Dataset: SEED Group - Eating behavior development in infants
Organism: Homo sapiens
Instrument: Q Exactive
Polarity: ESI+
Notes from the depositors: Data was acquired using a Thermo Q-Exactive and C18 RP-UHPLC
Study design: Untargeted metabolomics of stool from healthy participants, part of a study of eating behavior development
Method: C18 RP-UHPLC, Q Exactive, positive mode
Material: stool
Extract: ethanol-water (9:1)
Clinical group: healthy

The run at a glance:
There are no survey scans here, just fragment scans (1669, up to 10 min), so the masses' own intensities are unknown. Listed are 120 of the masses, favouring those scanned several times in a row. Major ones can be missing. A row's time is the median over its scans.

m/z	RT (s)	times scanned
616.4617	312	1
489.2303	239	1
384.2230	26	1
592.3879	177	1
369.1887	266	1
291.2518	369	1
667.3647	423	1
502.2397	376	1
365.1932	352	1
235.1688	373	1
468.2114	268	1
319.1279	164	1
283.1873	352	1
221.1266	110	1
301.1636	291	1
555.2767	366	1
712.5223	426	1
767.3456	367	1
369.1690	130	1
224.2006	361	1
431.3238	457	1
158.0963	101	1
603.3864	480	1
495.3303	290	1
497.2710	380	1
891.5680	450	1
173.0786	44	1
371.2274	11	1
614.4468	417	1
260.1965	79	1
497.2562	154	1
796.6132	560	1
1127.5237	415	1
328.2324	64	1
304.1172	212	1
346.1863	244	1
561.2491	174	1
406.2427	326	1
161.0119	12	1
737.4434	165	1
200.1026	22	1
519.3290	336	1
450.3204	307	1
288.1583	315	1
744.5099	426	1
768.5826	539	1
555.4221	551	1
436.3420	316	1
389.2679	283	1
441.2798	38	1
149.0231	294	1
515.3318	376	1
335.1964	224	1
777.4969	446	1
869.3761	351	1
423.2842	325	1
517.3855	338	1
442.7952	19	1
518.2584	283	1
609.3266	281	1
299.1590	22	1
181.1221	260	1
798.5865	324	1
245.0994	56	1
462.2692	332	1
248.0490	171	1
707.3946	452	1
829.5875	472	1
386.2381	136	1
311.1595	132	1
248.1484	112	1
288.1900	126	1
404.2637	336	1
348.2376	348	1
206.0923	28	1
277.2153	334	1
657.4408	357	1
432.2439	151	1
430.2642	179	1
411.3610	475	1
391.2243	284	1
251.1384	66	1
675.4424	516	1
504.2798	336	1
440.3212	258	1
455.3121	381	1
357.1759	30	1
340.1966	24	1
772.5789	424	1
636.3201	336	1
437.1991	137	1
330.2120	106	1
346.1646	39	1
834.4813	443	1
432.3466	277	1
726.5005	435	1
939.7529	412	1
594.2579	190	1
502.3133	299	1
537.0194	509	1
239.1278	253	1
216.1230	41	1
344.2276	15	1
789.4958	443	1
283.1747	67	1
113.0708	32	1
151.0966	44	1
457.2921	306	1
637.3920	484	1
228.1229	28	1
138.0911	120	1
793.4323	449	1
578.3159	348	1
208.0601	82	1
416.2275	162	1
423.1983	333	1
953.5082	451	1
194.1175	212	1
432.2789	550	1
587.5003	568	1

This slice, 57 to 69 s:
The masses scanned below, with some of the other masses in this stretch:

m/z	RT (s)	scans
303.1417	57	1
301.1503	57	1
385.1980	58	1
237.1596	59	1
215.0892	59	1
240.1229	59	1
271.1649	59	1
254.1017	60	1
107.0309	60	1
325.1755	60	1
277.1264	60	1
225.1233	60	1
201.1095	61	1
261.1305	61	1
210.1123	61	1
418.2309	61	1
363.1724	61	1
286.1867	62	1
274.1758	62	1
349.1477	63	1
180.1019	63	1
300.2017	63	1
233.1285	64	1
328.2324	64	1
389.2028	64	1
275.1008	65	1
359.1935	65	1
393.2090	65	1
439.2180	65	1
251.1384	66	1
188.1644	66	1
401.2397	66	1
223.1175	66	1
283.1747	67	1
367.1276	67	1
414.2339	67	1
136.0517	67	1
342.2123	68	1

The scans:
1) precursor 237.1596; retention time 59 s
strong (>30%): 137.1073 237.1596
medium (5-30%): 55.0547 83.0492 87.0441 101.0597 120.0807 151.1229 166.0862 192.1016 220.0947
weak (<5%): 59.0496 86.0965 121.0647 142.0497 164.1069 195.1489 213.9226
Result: Losses from the precursor: C2H7N to 192.1016. Best ion formula, uncertain: C13H21N2O2+. Estimated probability 0.78.

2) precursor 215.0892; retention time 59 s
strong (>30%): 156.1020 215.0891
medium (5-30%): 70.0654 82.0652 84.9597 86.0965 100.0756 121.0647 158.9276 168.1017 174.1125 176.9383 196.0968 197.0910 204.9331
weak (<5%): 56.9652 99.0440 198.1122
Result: Fragments with one fitting formula: 82.0652 C5H8N+, 70.0654 C4H8N+. Possible markers: 70.0654 (proline immonium). No confident formula. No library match.

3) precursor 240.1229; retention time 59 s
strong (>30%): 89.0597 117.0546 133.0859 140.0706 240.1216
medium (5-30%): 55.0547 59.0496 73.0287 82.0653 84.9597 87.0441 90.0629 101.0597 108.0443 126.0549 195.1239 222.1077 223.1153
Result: C12H18NO4+; most likely C12H17NO4 as [M+H]+. No structure assigned. This scan alone may not settle the call. Estimated probability 0.75.

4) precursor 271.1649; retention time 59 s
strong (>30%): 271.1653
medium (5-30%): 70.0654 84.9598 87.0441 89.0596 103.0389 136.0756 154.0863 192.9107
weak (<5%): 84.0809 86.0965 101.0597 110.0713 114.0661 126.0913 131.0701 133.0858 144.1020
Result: Best ion formula, uncertain: C13H23N2O4+. Estimated probability 0.61.

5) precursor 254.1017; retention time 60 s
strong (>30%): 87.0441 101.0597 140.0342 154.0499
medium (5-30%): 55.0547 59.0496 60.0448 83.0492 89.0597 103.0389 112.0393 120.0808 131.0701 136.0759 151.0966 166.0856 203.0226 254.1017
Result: Fragments: 154.0499 C7H8NO3+, 140.0342 C6H6NO3+, 101.0597 C5H9O2+, 87.0441 C4H7O2+. Ion formula C12H16NO5+; adduct and structure open. Estimated probability 0.99.

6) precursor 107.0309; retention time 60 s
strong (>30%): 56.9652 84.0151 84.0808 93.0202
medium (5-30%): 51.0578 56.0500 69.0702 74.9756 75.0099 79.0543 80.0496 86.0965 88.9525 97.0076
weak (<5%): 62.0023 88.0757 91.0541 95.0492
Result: No confident formula. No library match.

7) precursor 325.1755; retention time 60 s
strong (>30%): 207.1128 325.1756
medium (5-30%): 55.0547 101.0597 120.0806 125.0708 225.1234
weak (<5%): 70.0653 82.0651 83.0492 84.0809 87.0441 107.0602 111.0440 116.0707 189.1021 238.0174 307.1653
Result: Fragment formulas: 225.1234 C11H17N2O3+, 207.1128 C11H15N2O2+, 125.0708 C6H9N2O+, 120.0806 C8H10N+, 101.0597 C5H9O2+, 55.0547 C4H7+. Level 4: C16H24N2O5 | [M+H]+.

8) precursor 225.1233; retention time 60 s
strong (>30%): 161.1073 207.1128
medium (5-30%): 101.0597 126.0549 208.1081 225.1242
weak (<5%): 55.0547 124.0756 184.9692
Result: Ion formula C11H17N2O3+; adduct and structure open. Estimated probability 1.00.

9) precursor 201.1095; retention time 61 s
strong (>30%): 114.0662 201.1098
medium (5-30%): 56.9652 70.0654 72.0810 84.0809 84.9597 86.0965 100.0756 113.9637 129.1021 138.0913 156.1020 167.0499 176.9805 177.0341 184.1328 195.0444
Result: Fragments with one fitting formula: 156.1020 C8H14NO2+, 84.0809 C5H10N+, 72.0810 C4H10N+, 70.0654 C4H8N+. Possible markers: 84.0809 (lysine or pipecolate immonium), 70.0654 (proline immonium). No confident formula. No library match.

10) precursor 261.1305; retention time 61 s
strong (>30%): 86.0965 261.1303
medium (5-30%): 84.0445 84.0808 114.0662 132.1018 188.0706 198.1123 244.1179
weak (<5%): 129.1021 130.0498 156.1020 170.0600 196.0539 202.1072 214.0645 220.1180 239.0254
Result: Fragments with one fitting formula: 156.1020 C8H14NO2+, 86.0965 C5H12N+, 84.0808 C5H10N+, 84.0445 C4H6NO+. Possible markers: 86.0965 (leucine or isoleucine immonium), 84.0808 (lysine or pipecolate immonium), 84.0445 (glutamate or glutamine fragment). No confident formula. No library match.

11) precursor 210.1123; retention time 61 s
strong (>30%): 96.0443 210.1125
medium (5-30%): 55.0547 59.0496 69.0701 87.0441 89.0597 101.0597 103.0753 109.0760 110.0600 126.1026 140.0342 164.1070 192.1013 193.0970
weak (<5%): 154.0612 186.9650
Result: Ion formula C11H16NO3+; adduct and structure open. Estimated probability 0.94.
Candidates for C11H15NO3 [M+H]+, with the chance of each:
CCC(C)C(C(=O)O)n1ccccc1=O (in silico): 15%
2-(2-formylpyrrol-1-yl)-3-methylpentanoic acid, CCC(C)C(C(=O)O)n1cccc1C=O: 5%
other: 80%

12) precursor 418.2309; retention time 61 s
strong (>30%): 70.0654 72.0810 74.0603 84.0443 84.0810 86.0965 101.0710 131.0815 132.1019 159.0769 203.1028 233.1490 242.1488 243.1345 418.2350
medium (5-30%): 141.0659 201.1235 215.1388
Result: Fragments with one fitting formula: 131.0815 C5H11N2O2+, 101.0710 C4H9N2O+, 86.0965 C5H12N+, 72.0810 C4H10N+, 70.0654 C4H8N+. Possible markers: 86.0965 (leucine or isoleucine immonium), 70.0654 (proline immonium). Ranked ion formulas (unconfirmed): C22H32N3O5+ 0.20. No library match.

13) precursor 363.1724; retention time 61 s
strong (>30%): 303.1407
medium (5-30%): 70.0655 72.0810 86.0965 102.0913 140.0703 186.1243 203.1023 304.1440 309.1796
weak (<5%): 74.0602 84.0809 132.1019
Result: Fragment formulas: 303.1407 C18H23O2S+, 102.0913 C5H12NO+, 86.0965 C5H12N+, 72.0810 C4H10N+. Best ion formula, uncertain: C19H27N2O3S+. Estimated probability 0.51.

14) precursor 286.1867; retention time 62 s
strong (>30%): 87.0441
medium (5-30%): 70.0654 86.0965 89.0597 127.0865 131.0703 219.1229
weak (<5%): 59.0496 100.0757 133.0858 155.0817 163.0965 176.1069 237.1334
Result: C11H28NO7+; most likely C11H24O7 as [M+NH4]+. No structure assigned. Estimated probability 0.83.
Candidates for C11H24O7 [M+NH4]+, with the chance of each:
COC(O)COCCOCCOCCOCCO: 23%
other: 77%

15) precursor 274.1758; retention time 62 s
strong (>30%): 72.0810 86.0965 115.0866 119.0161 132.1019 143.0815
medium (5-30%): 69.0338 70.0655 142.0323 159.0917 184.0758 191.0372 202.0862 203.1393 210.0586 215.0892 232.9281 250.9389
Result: Ion formula C12H24N3O4+; adduct and structure open. Another ion of the same compound would help confirm this. Estimated probability 0.91.

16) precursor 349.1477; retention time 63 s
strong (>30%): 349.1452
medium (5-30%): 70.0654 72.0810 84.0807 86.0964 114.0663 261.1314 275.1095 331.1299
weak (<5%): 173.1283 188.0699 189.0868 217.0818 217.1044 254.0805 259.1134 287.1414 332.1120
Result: Fragments with one fitting formula: 86.0964 C5H12N+, 84.0807 C5H10N+, 72.0810 C4H10N+, 70.0654 C4H8N+. Possible markers: 86.0964 (leucine or isoleucine immonium), 84.0807 (lysine or pipecolate immonium), 70.0654 (proline immonium). No confident formula. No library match.

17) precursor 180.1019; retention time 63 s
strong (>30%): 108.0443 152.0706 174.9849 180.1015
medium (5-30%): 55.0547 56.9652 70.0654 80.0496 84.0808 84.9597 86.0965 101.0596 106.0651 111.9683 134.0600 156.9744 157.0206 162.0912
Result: Losses from the precursor: C2H4 to 152.0706, C2H6O to 134.0600. C10H14NO2+; most likely C10H13NO2 as [M+H]+. No structure assigned. Estimated probability 0.74.
Candidates for C10H13NO2 [M+H]+, with the chance of each:
phenacetin, CCOc1ccc(NC(C)=O)cc1: 13%
other: 87%

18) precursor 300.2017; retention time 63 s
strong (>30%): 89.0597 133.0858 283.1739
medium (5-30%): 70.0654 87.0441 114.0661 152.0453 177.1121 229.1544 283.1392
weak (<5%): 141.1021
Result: Assigned ions: 283.1739 C12H27O7+, 89.0597 C4H9O2+, 87.0441 C4H7O2+. Best structure, with high confidence: Hexaethylene glycol, OCCOCCOCCOCCOCCOCCO (C12H26O7, [M+NH4]+). Estimated probability 0.91.
Candidates for C12H26O7 [M+NH4]+, with the chance of each:
Hexaethylene glycol, OCCOCCOCCOCCOCCOCCO: 91%
other: 9%

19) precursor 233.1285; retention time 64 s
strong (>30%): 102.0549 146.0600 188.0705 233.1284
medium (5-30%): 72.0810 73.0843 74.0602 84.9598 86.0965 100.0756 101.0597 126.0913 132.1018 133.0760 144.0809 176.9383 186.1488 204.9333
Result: Losses from the precursor: C2H7N to 188.0705. Peaks explained: 188.0705 C11H10NO2+, 146.0600 C9H8NO+, 102.0549 C4H8NO2+, 72.0810 C4H10N+. [M+H]+ of C13H16N2O2, probably 2-(dimethylamino)-3-(1H-indol-3-yl)propanoic acid, CN(C)C(Cc1c[nH]c2ccccc12)C(=O)O. Estimated probability 0.71.
Candidates for C13H16N2O2 [M+H]+, with the chance of each:
2-(dimethylamino)-3-(1H-indol-3-yl)propanoic acid, CN(C)C(Cc1c[nH]c2ccccc12)C(=O)O: 71%
other: 29%

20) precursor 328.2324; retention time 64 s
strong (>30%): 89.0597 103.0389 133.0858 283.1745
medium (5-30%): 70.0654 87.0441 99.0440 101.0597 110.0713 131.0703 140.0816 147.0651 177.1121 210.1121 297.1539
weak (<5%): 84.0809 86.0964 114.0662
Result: Losses from the precursor: C2H7N to 283.1745. Assigned ions: 283.1745 C12H27O7+, 177.1121 C8H17O4+, 147.0651 C6H11O4+, 103.0389 C4H7O3+, 89.0597 C4H9O2+, 87.0441 C4H7O2+. C14H34NO7+; most likely C14H30O7 as [M+NH4]+. No structure assigned. Estimated probability 0.86. Likely class: Organooxygen compounds.
Candidates for C14H30O7 [M+NH4]+, with the chance of each:
CCOCCOCCOCCOCCOCCOCCO: 38%
CCC(O)COCCOCCOCCOCCOCCO: 4%
other: 58%

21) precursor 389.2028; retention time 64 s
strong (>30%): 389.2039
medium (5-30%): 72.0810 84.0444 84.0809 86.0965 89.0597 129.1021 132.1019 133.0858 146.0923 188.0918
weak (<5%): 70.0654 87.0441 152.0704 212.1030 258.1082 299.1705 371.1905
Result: Best ion formula, uncertain: C16H29N4O7+. Estimated probability 0.83.
Candidates for C16H28N4O7 [M+H]+, with the chance of each:
Gln-Glu-Ile, CCC(C)C(NC(=O)C(CCC(=O)O)NC(=O)C(N)CCC(N)=O)C(=O)O: 7%
Glu-Gln-Ile, CCC(C)C(NC(=O)C(CCC(N)=O)NC(=O)C(N)CCC(=O)O)C(=O)O: 4%
other: 89%

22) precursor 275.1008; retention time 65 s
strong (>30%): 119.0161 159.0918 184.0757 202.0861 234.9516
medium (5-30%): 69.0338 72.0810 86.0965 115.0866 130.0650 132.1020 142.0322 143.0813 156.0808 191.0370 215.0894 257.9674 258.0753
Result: Fragments with one fitting formula: 159.0918 C10H11N2+, 143.0813 C6H11N2O2+, 115.0866 C5H11N2O+, 86.0965 C5H12N+, 72.0810 C4H10N+. Possible markers: 159.0918 (tryptophan immonium). No confident formula. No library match.

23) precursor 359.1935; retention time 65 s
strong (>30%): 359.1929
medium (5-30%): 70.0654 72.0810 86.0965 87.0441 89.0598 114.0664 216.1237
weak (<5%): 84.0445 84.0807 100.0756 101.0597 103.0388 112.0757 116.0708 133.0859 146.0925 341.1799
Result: Best ion formula, uncertain: C15H27N4O6+. This spectrum alone may not be enough to confirm it. Estimated probability 0.56.

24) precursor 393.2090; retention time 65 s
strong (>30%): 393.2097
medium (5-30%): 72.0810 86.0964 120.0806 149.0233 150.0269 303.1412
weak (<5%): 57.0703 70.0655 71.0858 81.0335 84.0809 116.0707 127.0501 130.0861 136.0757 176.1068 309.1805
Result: Fragments with one fitting formula: 120.0806 C8H10N+, 86.0964 C5H12N+, 84.0809 C5H10N+, 72.0810 C4H10N+, 70.0655 C4H8N+. Possible markers: 120.0806 (phenylalanine immonium), 86.0964 (leucine or isoleucine immonium), 84.0809 (lysine or pipecolate immonium). No confident formula. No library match.

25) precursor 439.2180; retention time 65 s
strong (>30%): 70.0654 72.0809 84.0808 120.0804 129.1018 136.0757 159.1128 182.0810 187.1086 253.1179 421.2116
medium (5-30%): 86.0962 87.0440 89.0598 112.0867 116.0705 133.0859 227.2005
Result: Fragments with one fitting formula: 159.1128 C7H15N2O2+, 136.0757 C8H10NO+, 84.0808 C5H10N+, 72.0809 C4H10N+, 70.0654 C4H8N+. Possible markers: 136.0757 (tyrosine immonium), 84.0808 (lysine or pipecolate immonium), 70.0654 (proline immonium). No confident formula. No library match.

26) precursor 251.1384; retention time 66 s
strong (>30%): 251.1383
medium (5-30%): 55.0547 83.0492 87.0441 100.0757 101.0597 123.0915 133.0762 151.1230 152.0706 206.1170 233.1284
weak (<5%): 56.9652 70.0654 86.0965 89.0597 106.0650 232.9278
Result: Best ion formula, uncertain: C13H19N2O3+. Estimated probability 0.83.

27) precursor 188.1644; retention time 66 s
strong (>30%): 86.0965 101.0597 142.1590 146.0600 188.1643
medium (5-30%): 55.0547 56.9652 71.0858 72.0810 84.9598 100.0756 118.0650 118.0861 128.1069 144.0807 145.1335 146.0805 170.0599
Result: Losses from the precursor: CH2O2 to 142.1590. C10H22NO2+; most likely C10H21NO2 as [M+H]+. No structure assigned. Estimated probability 0.80.

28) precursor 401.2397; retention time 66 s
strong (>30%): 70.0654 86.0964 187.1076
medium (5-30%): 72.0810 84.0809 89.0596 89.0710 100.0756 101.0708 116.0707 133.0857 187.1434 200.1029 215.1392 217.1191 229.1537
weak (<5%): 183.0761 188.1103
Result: C18H33N4O6+; most likely C18H32N4O6 as [M+H]+. No structure assigned. Estimated probability 0.95.

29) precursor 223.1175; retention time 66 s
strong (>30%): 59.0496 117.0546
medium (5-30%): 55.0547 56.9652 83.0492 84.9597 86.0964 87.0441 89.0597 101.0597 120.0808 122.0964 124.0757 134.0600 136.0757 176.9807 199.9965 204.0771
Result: C9H19O6+; most likely C9H18O6 as [M+H]+. No structure assigned. This scan alone may not settle the call. Estimated probability 0.86.
Candidates for C9H18O6 [M+H]+, with the chance of each:
methyl 2-[2-[2-(2-hydroxyethoxy)ethoxy]ethoxy]acetate, COC(=O)COCCOCCOCCO: 9%
2-[2-(2-hydroxyethoxy)ethoxy]ethyl 2-methoxyacetate, COCC(=O)OCCOCCOCCO: 4%
other: 87%

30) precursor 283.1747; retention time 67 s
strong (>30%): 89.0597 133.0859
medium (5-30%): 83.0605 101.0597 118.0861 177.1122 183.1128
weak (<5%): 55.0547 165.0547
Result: Appears at about the same time as scan 18, and together they fit one molecule, C12H26O7, as [M+NH4]+ there and [M+H]+ here. Assigned ions: 177.1122 C8H17O4+, 89.0597 C4H9O2+. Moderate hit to Hexaethylene glycol, OCCOCCOCCOCCOCCOCCO; C12H26O7 as [M+H]+. The formula is firmer than the structure.

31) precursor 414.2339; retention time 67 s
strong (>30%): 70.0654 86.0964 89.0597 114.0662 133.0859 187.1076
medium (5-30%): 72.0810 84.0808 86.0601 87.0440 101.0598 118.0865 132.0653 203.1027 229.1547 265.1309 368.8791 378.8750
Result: C18H32N5O6+; most likely C18H31N5O6 as [M+H]+. No structure assigned. Estimated probability 0.93.

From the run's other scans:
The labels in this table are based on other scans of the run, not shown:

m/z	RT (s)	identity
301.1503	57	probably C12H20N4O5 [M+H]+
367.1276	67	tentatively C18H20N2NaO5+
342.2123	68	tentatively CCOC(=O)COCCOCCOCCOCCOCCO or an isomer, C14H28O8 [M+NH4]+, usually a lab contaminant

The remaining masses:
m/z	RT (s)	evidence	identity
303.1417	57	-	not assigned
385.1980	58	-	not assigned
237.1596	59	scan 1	tentatively C13H21N2O2+
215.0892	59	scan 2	not assigned
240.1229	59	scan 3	probably C12H17NO4 [M+H]+
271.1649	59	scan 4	tentatively C13H23N2O4+
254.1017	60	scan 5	C12H16NO5+
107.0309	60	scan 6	not assigned
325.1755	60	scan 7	probably C16H24N2O5 [M+H]+
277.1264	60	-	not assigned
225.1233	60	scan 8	C11H17N2O3+
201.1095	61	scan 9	not assigned
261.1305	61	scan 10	not assigned
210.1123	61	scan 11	C11H16NO3+
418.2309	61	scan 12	not assigned
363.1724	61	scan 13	tentatively C19H27N2O3S+
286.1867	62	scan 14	probably C11H24O7 [M+NH4]+
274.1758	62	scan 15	probably C12H24N3O4+
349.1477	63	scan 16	not assigned
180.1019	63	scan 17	probably C10H13NO2 [M+H]+
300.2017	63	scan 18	Hexaethylene glycol, C12H26O7 [M+NH4]+, usually a lab contaminant
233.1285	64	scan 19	likely 2-(dimethylamino)-3-(1H-indol-3-yl)propanoic acid, C13H16N2O2 [M+H]+
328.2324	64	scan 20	probably C14H30O7 [M+NH4]+
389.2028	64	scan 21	tentatively C16H29N4O7+
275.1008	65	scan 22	not assigned
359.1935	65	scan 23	tentatively C15H27N4O6+
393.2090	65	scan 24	not assigned
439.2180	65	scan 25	not assigned
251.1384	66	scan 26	tentatively C13H19N2O3+
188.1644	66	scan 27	probably C10H21NO2 [M+H]+
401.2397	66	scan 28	probably C18H32N4O6 [M+H]+
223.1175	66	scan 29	probably C9H18O6 [M+H]+
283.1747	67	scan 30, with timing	probably [M+H]+ of the molecule that gives 300.2017 (Hexaethylene glycol), usually a lab contaminant
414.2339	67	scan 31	probably C18H31N5O6 [M+H]+
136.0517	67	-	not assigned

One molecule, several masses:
- At 63 s, 2 masses probably come from one molecule, Hexaethylene glycol (C12H26O7), usually a lab contaminant: 300.2017 [M+NH4]+ and 283.1747 [M+H]+.